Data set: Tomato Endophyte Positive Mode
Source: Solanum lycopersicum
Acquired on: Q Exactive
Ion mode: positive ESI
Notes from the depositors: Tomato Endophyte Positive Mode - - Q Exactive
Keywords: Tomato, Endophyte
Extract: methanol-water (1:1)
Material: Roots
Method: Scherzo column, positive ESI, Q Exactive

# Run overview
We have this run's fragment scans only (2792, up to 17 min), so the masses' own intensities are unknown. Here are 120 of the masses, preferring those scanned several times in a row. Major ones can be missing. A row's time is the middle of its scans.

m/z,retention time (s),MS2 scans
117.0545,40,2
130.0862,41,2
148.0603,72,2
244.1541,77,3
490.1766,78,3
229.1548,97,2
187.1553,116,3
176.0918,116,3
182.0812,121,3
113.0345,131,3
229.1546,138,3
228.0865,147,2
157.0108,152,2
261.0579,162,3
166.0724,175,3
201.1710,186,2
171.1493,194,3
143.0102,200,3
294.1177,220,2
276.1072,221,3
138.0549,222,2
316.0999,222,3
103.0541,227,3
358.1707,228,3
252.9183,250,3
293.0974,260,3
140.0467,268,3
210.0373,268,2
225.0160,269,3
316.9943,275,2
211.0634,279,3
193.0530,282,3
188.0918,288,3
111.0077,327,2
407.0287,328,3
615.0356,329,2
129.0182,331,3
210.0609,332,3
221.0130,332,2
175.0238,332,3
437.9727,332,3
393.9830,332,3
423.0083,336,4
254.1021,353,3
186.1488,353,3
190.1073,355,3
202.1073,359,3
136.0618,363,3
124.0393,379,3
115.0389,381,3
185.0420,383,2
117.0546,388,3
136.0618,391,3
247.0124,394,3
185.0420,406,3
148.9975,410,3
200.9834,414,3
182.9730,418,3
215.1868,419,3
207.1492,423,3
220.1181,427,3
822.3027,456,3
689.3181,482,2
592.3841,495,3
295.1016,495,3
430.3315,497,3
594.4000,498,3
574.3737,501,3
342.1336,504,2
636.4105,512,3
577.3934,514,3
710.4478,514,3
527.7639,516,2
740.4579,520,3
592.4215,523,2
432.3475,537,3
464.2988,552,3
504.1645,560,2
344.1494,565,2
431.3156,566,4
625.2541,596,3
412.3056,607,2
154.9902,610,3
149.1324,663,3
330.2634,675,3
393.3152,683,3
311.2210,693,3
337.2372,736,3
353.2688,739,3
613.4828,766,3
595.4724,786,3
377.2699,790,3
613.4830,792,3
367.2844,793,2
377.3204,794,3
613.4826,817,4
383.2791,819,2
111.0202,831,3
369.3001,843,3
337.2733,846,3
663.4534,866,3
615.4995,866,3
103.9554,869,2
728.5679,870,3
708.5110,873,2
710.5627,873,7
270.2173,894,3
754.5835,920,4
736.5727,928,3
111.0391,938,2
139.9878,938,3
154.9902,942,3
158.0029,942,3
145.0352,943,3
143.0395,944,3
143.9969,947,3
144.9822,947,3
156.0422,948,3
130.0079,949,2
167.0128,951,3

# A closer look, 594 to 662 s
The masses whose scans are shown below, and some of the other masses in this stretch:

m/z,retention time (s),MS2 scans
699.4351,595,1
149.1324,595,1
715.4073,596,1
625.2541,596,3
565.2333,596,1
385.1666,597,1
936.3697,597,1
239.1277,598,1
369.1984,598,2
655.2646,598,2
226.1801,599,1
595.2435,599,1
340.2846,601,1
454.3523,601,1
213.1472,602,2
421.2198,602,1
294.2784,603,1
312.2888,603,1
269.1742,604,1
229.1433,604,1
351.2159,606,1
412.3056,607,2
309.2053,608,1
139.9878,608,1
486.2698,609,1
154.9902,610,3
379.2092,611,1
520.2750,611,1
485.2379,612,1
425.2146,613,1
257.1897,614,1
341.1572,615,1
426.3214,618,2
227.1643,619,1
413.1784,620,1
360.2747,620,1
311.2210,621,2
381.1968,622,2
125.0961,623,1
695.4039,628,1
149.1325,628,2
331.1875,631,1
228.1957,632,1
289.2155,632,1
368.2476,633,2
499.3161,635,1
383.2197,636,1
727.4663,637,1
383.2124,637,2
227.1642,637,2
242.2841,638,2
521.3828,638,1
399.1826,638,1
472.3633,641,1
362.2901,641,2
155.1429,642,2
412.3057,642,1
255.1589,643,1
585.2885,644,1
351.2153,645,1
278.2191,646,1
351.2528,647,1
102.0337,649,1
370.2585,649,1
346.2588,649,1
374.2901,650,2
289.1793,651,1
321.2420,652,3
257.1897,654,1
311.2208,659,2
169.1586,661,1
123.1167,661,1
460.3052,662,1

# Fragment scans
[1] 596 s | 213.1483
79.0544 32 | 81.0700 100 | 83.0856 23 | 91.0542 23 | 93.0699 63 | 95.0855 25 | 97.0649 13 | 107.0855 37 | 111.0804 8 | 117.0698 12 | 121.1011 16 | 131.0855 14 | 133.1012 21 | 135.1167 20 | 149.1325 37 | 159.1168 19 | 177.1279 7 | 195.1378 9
The ion is C12H21O3+.
Peaks:
195.1378 C12H19O2+ (loss of H2O)
177.1279 C12H17O+ (loss of 2 H2O)
159.1168 C12H15+ (loss of 3 H2O)
149.1325 C11H17+ (loss of CH2O2 + H2O)
135.1167 C10H15+ (loss of C2H6O3)
133.1012 C10H13+
131.0855 C10H11+
121.1011 C9H13+ (loss of C3H8O3)
117.0698 C9H9+
111.0804 C7H11O+ (loss of C5H10O2)
107.0855 C8H11+ (loss of C4H10O3)
97.0649 C6H9O+ (loss of C6H12O2)
95.0855 C7H11+ (loss of C5H10O3)
93.0699 C7H9+ (loss of C5H12O3)
91.0542 C7H7+
83.0856 C6H11+ (loss of C6H10O3)
81.0700 C6H9+ (loss of C6H12O3)
79.0544 C6H7+ (loss of C6H14O3)

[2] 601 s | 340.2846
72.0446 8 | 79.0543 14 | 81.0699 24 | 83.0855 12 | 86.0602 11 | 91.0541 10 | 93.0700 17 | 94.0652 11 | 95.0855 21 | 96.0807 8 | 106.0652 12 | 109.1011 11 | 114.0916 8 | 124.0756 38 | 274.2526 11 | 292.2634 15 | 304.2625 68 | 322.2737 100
The ion is C20H38NO3+.
Peaks:
322.2737 C20H36NO2+ (loss of H2O)
304.2625 C20H34NO+ (loss of 2 H2O)
292.2634 C19H34NO+ (loss of CH4O2)
274.2526 C19H32N+
124.0756 C7H10NO+
114.0916 C6H12NO+
109.1011 C8H13+
106.0652 C7H8N+
96.0807 C6H10N+
95.0855 C7H11+
94.0652 C6H8N+
93.0700 C7H9+
91.0541 C7H7+
86.0602 C4H8NO+
83.0855 C6H11+
81.0699 C6H9+
79.0543 C6H7+
72.0446 C3H6NO+

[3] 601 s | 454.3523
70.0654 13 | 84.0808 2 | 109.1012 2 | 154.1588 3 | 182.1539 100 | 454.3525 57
Level 4: C26H48NO5+.
Peaks:
454.3525 C26H48NO5+ precursor
182.1539 C11H20NO+
70.0654 C4H8N+

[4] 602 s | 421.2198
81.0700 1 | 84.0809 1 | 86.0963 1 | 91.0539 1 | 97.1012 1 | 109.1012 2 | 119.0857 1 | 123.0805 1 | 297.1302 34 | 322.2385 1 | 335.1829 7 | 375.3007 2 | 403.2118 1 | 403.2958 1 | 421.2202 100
Ion formula probably C21H34NaO7+.
Peaks:
421.2202 C21H34NaO7+ precursor
335.1829 C17H28NaO5+ (loss of C4H6O2)
297.1302 C13H22NaO6+ (loss of C8H12O)
109.1012 C8H13+
81.0700 C6H9+

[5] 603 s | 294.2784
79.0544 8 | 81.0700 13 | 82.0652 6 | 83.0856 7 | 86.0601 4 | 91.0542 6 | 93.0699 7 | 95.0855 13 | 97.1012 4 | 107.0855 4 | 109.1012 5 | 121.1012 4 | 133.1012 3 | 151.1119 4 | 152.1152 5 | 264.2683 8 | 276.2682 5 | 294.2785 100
The ion is C19H36NO+.
Peaks:
294.2785 C19H36NO+ precursor
276.2682 C19H34N+ (loss of H2O)
264.2683 C18H34N+ (loss of CH2O)
151.1119 C10H15O+ (loss of C9H21N)
133.1012 C10H13+
121.1012 C9H13+ (loss of C10H23NO)
109.1012 C8H13+ (loss of C11H23NO)
107.0855 C8H11+ (loss of C11H25NO)
97.1012 C7H13+ (loss of C12H23NO)
95.0855 C7H11+ (loss of C12H25NO)
93.0699 C7H9+
91.0542 C7H7+
86.0601 C4H8NO+
83.0856 C6H11+
82.0652 C5H8N+
81.0700 C6H9+
79.0544 C6H7+

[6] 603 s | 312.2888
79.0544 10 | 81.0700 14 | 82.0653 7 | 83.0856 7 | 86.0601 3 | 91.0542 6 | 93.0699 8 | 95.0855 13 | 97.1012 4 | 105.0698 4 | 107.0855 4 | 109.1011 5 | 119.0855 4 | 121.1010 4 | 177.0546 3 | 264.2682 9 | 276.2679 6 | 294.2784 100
Tentatively the lipid SPB 19:2;O2 (C19H37NO2, [M+H]+).
Peaks:
294.2784 C19H36NO+ (loss of H2O)
276.2679 C19H34N+ (loss of 2 H2O)
264.2682 C18H34N+ (loss of CH4O2)
121.1010 C9H13+
109.1011 C8H13+
97.1012 C7H13+
95.0855 C7H11+
93.0699 C7H9+
91.0542 C7H7+
83.0856 C6H11+
82.0653 C5H8N+
81.0700 C6H9+
79.0544 C6H7+

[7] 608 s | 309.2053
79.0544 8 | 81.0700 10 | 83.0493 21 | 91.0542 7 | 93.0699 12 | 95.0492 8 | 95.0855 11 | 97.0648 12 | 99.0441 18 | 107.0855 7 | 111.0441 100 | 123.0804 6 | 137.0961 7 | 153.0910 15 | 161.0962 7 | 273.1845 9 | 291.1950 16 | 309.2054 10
The ion is C18H29O4+.
Peaks:
309.2054 C18H29O4+ precursor
291.1950 C18H27O3+ (loss of H2O)
273.1845 C18H25O2+ (loss of 2 H2O)
161.0962 C11H13O+ (loss of C7H16O3)
153.0910 C9H13O2+ (loss of C9H16O2)
137.0961 C9H13O+ (loss of C9H16O3)
123.0804 C8H11O+ (loss of C10H18O3)
111.0441 C6H7O2+ (loss of C12H22O2)
107.0855 C8H11+
99.0441 C5H7O2+
97.0648 C6H9O+
95.0855 C7H11+
95.0492 C6H7O+
93.0699 C7H9+
91.0542 C7H7+
83.0493 C5H7O+
81.0700 C6H9+
79.0544 C6H7+

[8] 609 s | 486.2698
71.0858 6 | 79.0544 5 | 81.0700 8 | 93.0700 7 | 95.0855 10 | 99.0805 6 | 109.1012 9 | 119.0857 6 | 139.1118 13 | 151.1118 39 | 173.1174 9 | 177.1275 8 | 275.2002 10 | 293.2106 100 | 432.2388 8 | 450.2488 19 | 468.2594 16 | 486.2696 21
The ion is C24H40NO9+.
Peaks:
486.2696 C24H40NO9+ precursor
468.2594 C24H38NO8+ (loss of H2O)
450.2488 C24H36NO7+ (loss of 2 H2O)
432.2388 C24H34NO6+ (loss of 3 H2O)
293.2106 C18H29O3+ (loss of C6H11NO6)
275.2002 C18H27O2+
177.1275 C12H17O+
173.1174 C9H17O3+
151.1118 C10H15O+
139.1118 C9H15O+
119.0857 C9H11+
109.1012 C8H13+
99.0805 C6H11O+
95.0855 C7H11+
93.0700 C7H9+
81.0700 C6H9+
79.0544 C6H7+
71.0858 C5H11+

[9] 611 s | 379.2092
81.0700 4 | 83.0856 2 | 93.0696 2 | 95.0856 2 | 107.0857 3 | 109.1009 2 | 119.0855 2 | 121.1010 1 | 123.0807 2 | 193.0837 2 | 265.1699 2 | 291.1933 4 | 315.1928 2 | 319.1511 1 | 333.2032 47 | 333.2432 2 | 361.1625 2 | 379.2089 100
C19H32NaO6+; most likely C19H32O6 as [M+Na]+. No structure assigned.
Peaks:
379.2089 C19H32NaO6+ precursor
333.2032 C18H30NaO4+ (loss of CH2O2)
315.1928 C18H28NaO3+ (loss of CH2O2 + H2O)
291.1933 C16H28NaO3+ (loss of C3H4O3)
107.0857 C8H11+
81.0700 C6H9+

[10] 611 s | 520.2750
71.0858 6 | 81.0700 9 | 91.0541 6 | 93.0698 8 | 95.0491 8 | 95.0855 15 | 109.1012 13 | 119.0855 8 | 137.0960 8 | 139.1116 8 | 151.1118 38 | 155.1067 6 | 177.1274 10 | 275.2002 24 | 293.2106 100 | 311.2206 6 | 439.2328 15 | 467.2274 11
C24H42NO11+; most likely C24H38O11 as [M+NH4]+. No structure assigned.
Peaks:
467.2274 C24H35O9+ (loss of 2 H2O + NH3)
439.2328 C23H35O8+
311.2206 C18H31O4+
293.2106 C18H29O3+
275.2002 C18H27O2+
177.1274 C12H17O+
155.1067 C9H15O2+
151.1118 C10H15O+
139.1116 C9H15O+
137.0960 C9H13O+
119.0855 C9H11+
109.1012 C8H13+
95.0855 C7H11+
95.0491 C6H7O+
93.0698 C7H9+
91.0541 C7H7+
81.0700 C6H9+
71.0858 C5H11+

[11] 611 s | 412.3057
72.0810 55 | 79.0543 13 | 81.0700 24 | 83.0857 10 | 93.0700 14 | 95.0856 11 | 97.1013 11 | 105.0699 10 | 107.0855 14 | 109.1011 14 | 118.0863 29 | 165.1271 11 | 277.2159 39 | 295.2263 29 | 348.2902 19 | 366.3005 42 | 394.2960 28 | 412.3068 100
C23H42NO5+; most likely C23H41NO5 as [M+H]+. No structure assigned. Likely class: Carboxylic acids and derivatives.
Peaks:
412.3068 C23H42NO5+ precursor
394.2960 C23H40NO4+ (loss of H2O)
366.3005 C22H40NO3+ (loss of CH2O2)
348.2902 C22H38NO2+ (loss of CH2O2 + H2O)
295.2263 C18H31O3+ (loss of C5H11NO2)
277.2159 C18H29O2+ (loss of C5H13NO3)
165.1271 C11H17O+
118.0863 C5H12NO2+
109.1011 C8H13+
107.0855 C8H11+
105.0699 C8H9+
97.1013 C7H13+
95.0856 C7H11+
93.0700 C7H9+
83.0857 C6H11+
81.0700 C6H9+
79.0543 C6H7+
72.0810 C4H10N+

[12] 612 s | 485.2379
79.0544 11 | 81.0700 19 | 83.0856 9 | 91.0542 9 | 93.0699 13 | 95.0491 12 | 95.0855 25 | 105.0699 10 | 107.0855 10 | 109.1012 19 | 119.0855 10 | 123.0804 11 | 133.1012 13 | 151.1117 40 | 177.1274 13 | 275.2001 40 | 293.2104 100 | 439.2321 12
Appears at about the same time as scan 10, and together they fit one molecule, C24H38O11, as [M+NH4]+ there and [M+H-H2O]+ here. The ion is then C24H37O10+.
Peaks:
439.2321 C23H35O8+ (loss of CH2O2)
293.2104 C18H29O3+ (loss of C6H8O7)
275.2001 C18H27O2+
177.1274 C12H17O+
151.1117 C10H15O+
133.1012 C10H13+
123.0804 C8H11O+
119.0855 C9H11+
109.1012 C8H13+
107.0855 C8H11+
105.0699 C8H9+
95.0855 C7H11+
95.0491 C6H7O+
93.0699 C7H9+
91.0542 C7H7+
83.0856 C6H11+
81.0700 C6H9+
79.0544 C6H7+

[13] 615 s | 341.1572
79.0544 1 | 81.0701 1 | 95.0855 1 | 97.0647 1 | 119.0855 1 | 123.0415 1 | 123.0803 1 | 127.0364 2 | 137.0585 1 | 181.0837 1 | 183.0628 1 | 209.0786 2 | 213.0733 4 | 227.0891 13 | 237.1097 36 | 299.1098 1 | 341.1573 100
The ion is C15H26NaO7+.
Peaks:
341.1573 C15H26NaO7+ precursor
237.1097 C11H18NaO4+ (loss of C4H8O3)
227.0891 C9H16NaO5+ (loss of C6H10O2)
213.0733 C8H14NaO5+ (loss of C7H12O2)
209.0786 C9H14NaO4+ (loss of C6H12O3)
127.0364 C4H8NaO3+

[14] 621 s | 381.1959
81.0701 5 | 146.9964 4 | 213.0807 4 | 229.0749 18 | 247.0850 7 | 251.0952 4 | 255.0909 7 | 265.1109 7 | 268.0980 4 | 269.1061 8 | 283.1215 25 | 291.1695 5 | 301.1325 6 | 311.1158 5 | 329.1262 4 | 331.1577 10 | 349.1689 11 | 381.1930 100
Mass differences fit CH4O to 349.1689. Small ions: 81.0701 C6H9+. Tentative formulas, best first: C17H35O5P2+, score 0.11.

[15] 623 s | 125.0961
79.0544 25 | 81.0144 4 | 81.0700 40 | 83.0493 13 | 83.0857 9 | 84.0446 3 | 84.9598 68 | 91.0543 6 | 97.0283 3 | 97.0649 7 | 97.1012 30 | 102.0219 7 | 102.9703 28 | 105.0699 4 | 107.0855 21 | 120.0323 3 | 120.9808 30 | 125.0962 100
The ion is C8H13O+. Possibly formed in the source.
Peaks:
125.0962 C8H13O+ precursor
107.0855 C8H11+ (loss of H2O)
97.1012 C7H13+ (loss of CO)
97.0649 C6H9O+ (loss of C2H4)
91.0543 C7H7+
83.0857 C6H11+ (loss of C2H2O)
83.0493 C5H7O+ (loss of C3H6)
81.0700 C6H9+ (loss of C2H4O)
79.0544 C6H7+ (loss of C2H6O)

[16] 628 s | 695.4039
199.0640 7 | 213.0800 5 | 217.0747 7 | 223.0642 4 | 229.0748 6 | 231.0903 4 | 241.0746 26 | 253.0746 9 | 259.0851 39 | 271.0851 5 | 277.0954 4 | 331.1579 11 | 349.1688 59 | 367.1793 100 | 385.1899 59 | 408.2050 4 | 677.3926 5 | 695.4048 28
Tentative formulas, best first: C39H61NaO7P+, score 0.11.

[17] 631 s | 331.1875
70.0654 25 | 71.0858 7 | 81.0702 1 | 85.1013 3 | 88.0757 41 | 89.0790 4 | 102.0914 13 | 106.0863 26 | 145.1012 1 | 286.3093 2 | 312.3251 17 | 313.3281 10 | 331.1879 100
Small ions: 106.0863 C4H12NO2+, 102.0914 C5H12NO+, 88.0757 C4H10NO+, 85.1013 C6H13+, 71.0858 C5H11+, 70.0654 C4H8N+.

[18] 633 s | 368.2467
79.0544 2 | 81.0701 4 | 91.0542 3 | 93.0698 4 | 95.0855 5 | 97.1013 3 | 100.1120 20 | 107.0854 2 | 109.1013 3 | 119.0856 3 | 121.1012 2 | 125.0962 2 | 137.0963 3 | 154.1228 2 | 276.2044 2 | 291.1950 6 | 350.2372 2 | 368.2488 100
Mass differences fit H2O to 350.2372. Small ions: 154.1228 C9H16NO+, 137.0963 C9H13O+, 125.0962 C8H13O+, 121.1012 C9H13+, 119.0856 C9H11+, 109.1013 C8H13+, 107.0854 C8H11+, 100.1120 C6H14N+, 97.1013 C7H13+, 95.0855 C7H11+, 93.0698 C7H9+, 91.0542 C7H7+, 81.0701 C6H9+, 79.0544 C6H7+. Tentative formulas, best first: C17H38NO5S+, score 0.14.

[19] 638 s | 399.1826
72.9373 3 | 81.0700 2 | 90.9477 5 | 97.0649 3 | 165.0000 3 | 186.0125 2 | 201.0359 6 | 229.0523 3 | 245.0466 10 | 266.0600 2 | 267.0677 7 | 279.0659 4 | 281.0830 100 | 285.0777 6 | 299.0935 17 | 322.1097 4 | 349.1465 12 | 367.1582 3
Probably not a sample metabolite as such: iron adduct ion, FeC16H38NO4Cl+.

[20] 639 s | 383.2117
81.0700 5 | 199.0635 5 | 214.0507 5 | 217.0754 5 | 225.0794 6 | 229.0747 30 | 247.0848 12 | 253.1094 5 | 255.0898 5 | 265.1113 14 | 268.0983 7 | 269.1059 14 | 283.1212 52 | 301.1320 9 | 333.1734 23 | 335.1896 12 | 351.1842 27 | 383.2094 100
Small ions: 81.0700 C6H9+. Tentative formulas, best first: C17H37O5P2+, score 0.14.

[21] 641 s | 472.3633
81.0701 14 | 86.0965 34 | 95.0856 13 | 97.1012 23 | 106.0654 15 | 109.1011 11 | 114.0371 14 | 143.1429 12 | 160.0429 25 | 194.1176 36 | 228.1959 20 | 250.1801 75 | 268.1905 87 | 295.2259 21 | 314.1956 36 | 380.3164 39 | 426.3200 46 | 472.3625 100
Ion formula probably C26H50NO6+. This spectrum alone may not be enough to confirm it.
Peaks:
472.3625 C26H50NO6+ precursor
426.3200 C24H44NO5+ (loss of C2H6O)
380.3164 C23H42NO3+ (loss of C3H8O3)
314.1956 C16H28NO5+ (loss of C10H22O)
295.2259 C18H31O3+ (loss of C8H19NO3)
268.1905 C15H26NO3+
250.1801 C15H24NO2+
228.1959 C13H26NO2+
194.1176 C11H16NO2+
143.1429 C9H19O+
109.1011 C8H13+
97.1012 C7H13+
95.0856 C7H11+
81.0701 C6H9+

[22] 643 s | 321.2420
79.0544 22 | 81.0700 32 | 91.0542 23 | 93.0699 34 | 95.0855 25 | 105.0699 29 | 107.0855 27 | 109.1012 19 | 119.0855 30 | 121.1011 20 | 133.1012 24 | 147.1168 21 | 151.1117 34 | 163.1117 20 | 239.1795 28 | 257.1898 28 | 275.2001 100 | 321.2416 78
Tentatively the lipid FA 18:4;O ethyl ester (C20H32O3, [M+H]+).
Peaks:
321.2416 C20H33O3+ precursor
275.2001 C18H27O2+ (loss of C2H6O)
257.1898 C18H25O+
239.1795 C18H23+
163.1117 C11H15O+ (loss of C9H18O2)
151.1117 C10H15O+ (loss of C10H18O2)
147.1168 C11H15+ (loss of C9H18O3)
133.1012 C10H13+ (loss of C10H20O3)
121.1011 C9H13+
119.0855 C9H11+
109.1012 C8H13+
107.0855 C8H11+
105.0699 C8H9+
95.0855 C7H11+
93.0699 C7H9+
91.0542 C7H7+
81.0700 C6H9+
79.0544 C6H7+

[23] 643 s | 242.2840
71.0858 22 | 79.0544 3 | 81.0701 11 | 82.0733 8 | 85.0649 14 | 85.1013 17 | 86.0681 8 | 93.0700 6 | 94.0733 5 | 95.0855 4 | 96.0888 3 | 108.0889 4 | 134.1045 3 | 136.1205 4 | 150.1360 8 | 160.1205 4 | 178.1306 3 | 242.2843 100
The ion is C16H36N+.

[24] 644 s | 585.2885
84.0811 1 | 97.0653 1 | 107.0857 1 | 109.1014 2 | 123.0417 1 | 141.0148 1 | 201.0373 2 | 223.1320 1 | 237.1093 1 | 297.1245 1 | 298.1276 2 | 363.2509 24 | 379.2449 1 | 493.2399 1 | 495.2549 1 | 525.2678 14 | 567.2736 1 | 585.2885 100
Mass differences fit C2H4O2 to 525.2678. Small ions: 109.1014 C8H13+.

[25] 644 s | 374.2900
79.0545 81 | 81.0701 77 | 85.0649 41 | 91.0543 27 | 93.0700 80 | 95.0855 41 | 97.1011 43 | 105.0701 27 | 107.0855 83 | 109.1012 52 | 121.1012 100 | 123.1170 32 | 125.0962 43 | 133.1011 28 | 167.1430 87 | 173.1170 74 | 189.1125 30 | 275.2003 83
C20H40NO5+; most likely C20H36O5 as [M+NH4]+. No structure assigned.
Peaks:
275.2003 C18H27O2+
189.1125 C9H17O4+ (loss of C11H23NO)
173.1170 C9H17O3+
167.1430 C11H19O+
133.1011 C10H13+
125.0962 C8H13O+
123.1170 C9H15+
121.1012 C9H13+
109.1012 C8H13+
107.0855 C8H11+
105.0701 C8H9+
97.1011 C7H13+
95.0855 C7H11+
93.0700 C7H9+
91.0543 C7H7+
85.0649 C5H9O+
81.0701 C6H9+
79.0545 C6H7+

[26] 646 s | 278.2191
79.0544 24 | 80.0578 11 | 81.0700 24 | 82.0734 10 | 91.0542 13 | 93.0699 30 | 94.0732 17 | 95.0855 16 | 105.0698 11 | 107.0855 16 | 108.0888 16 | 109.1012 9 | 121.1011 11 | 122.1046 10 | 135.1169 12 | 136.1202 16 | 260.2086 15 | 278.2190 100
The ion is C18H29O2+. Likely class: Fatty Acyls. What was isolated is the M+1 isotope of that ion.

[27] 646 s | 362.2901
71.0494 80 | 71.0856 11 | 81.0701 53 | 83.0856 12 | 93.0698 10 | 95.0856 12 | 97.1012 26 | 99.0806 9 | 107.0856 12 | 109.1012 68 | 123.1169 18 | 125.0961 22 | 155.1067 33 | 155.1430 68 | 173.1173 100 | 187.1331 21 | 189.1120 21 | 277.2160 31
Tentatively the lipid FA 19:1;O3 (C19H36O5, [M+NH4]+).
Peaks:
277.2160 C18H29O2+
189.1120 C9H17O4+ (loss of C10H23NO)
187.1331 C10H19O3+ (loss of C9H21NO2)
173.1173 C9H17O3+ (loss of C10H23NO2)
155.1430 C10H19O+
155.1067 C9H15O2+
125.0961 C8H13O+
123.1169 C9H15+
109.1012 C8H13+
107.0856 C8H11+
99.0806 C6H11O+
97.1012 C7H13+
95.0856 C7H11+
93.0698 C7H9+
83.0856 C6H11+
81.0701 C6H9+
71.0856 C5H11+
71.0494 C4H7O+

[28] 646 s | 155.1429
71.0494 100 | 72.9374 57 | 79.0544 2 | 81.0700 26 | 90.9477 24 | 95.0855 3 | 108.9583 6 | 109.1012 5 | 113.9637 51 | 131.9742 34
C10H19O+; most likely C10H18O as [M+H]+. No structure assigned. Much of the strong signal is not assigned to this ion.

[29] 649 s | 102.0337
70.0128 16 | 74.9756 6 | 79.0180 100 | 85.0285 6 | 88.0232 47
Unknown.

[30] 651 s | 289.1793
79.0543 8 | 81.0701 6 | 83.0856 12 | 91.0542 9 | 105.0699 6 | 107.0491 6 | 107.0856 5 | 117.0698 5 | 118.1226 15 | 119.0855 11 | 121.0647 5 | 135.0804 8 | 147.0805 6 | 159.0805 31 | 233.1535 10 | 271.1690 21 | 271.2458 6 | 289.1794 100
Ion formula probably C18H25O3+.
Peaks:
289.1794 C18H25O3+ precursor
271.1690 C18H23O2+ (loss of H2O)
233.1535 C15H21O2+ (loss of C3H4O)
159.0805 C11H11O+ (loss of C7H14O2)
147.0805 C10H11O+ (loss of C8H14O2)
135.0804 C9H11O+ (loss of C9H14O2)
121.0647 C8H9O+ (loss of C10H16O2)
119.0855 C9H11+ (loss of C9H14O3)
117.0698 C9H9+ (loss of C9H16O3)
107.0856 C8H11+ (loss of C10H14O3)
107.0491 C7H7O+ (loss of C11H18O2)
105.0699 C8H9+ (loss of C10H16O3)
91.0542 C7H7+ (loss of C11H18O3)
83.0856 C6H11+
81.0701 C6H9+
79.0543 C6H7+

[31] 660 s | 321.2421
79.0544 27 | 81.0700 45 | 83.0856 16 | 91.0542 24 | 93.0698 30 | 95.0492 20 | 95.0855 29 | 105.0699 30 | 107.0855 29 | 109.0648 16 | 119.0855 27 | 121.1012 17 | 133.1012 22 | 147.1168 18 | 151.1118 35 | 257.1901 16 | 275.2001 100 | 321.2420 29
Tentatively the lipid FA 18:4;O ethyl ester (C20H32O3, [M+H]+).
Peaks:
321.2420 C20H33O3+ precursor
275.2001 C18H27O2+ (loss of C2H6O)
257.1901 C18H25O+
151.1118 C10H15O+ (loss of C10H18O2)
147.1168 C11H15+ (loss of C9H18O3)
133.1012 C10H13+ (loss of C10H20O3)
121.1012 C9H13+
119.0855 C9H11+
109.0648 C7H9O+
107.0855 C8H11+
105.0699 C8H9+
95.0855 C7H11+
95.0492 C6H7O+
93.0698 C7H9+
91.0542 C7H7+
83.0856 C6H11+
81.0700 C6H9+
79.0544 C6H7+

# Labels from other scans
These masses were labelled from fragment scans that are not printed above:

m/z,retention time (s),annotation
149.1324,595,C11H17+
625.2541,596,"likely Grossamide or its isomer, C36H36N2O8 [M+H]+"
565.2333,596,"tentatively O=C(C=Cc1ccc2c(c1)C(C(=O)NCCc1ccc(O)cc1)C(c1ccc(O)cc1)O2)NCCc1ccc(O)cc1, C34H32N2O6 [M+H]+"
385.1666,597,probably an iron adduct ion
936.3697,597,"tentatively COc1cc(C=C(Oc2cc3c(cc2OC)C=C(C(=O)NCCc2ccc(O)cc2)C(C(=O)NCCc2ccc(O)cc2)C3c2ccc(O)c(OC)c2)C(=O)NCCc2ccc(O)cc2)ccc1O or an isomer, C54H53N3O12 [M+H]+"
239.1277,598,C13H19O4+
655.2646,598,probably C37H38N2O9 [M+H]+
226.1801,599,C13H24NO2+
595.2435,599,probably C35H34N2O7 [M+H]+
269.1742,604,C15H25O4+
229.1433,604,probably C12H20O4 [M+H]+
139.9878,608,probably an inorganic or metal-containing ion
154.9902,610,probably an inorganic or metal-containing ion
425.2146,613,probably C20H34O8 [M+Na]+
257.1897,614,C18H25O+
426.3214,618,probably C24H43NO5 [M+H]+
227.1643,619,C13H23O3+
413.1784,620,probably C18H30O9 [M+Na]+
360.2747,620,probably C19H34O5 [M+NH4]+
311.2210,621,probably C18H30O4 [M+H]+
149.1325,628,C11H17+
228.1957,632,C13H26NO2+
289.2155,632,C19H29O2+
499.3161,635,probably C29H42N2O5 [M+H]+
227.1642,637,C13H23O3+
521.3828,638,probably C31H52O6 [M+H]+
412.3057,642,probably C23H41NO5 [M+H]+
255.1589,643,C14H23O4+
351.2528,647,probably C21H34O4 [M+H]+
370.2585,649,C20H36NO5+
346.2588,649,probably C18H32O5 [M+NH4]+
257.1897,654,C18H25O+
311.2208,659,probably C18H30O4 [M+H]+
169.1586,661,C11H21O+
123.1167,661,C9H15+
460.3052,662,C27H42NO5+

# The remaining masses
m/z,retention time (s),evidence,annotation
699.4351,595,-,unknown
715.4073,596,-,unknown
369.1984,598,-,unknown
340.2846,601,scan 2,C20H38NO3+
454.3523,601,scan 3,C26H48NO5+
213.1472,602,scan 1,C12H21O3+
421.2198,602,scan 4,tentatively C21H34NaO7+
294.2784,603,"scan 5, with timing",probably [M+H-H2O]+ of the molecule that gives 312.2888 (tentatively SPB 19:2;O2)
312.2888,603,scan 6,"tentatively SPB 19:2;O2, C19H37NO2 [M+H]+"
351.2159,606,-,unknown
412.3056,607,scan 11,probably C23H41NO5 [M+H]+
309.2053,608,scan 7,C18H29O4+
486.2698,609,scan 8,C24H40NO9+
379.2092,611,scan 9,probably C19H32O6 [M+Na]+
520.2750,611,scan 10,probably C24H38O11 [M+NH4]+
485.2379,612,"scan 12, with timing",probably [M+H-H2O]+ of the molecule that gives 520.2750 (C24H38O11)
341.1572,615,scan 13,C15H26NaO7+
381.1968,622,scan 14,unknown
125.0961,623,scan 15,C8H13O+
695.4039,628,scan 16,unknown
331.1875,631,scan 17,unknown
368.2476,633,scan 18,unknown
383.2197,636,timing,probably [M+K]+ of the molecule that gives 362.2901 (tentatively FA 19:1;O3)
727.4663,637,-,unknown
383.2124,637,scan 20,unknown
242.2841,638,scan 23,probably C16H36N+
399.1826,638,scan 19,probably an iron adduct ion
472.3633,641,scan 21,tentatively C26H50NO6+
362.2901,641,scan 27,"tentatively FA 19:1;O3, C19H36O5 [M+NH4]+"
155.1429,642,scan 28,probably C10H18O [M+H]+ (the spectrum may be mixed)
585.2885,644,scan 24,unknown
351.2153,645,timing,probably [M+Na]+ of the molecule that gives 346.2588 (C18H32O5)
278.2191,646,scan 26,perhaps an isotope peak of C18H29O2+
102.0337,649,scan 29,unknown
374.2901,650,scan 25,probably C20H36O5 [M+NH4]+
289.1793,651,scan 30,tentatively C18H25O3+
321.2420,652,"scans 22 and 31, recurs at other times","tentatively FA 18:4;O ethyl ester, C20H32O3 [M+H]+ (perhaps background, or a peak's tail)"

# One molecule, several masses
- At 603 s, 2 masses probably come from one molecule, tentatively SPB 19:2;O2 (C19H37NO2): 312.2888 [M+H]+ and 294.2784 [M+H-H2O]+.
- At 611 s, 2 masses probably come from one molecule, C24H38O11: 520.2750 [M+NH4]+ and 485.2379 [M+H-H2O]+.
- At 641 s, 2 masses probably come from one molecule, tentatively FA 19:1;O3 (C19H36O5): 362.2901 [M+NH4]+ and 383.2197 [M+K]+.
- At 649 s, 2 masses probably come from one molecule, C18H32O5: 346.2588 [M+NH4]+ and 351.2153 [M+Na]+.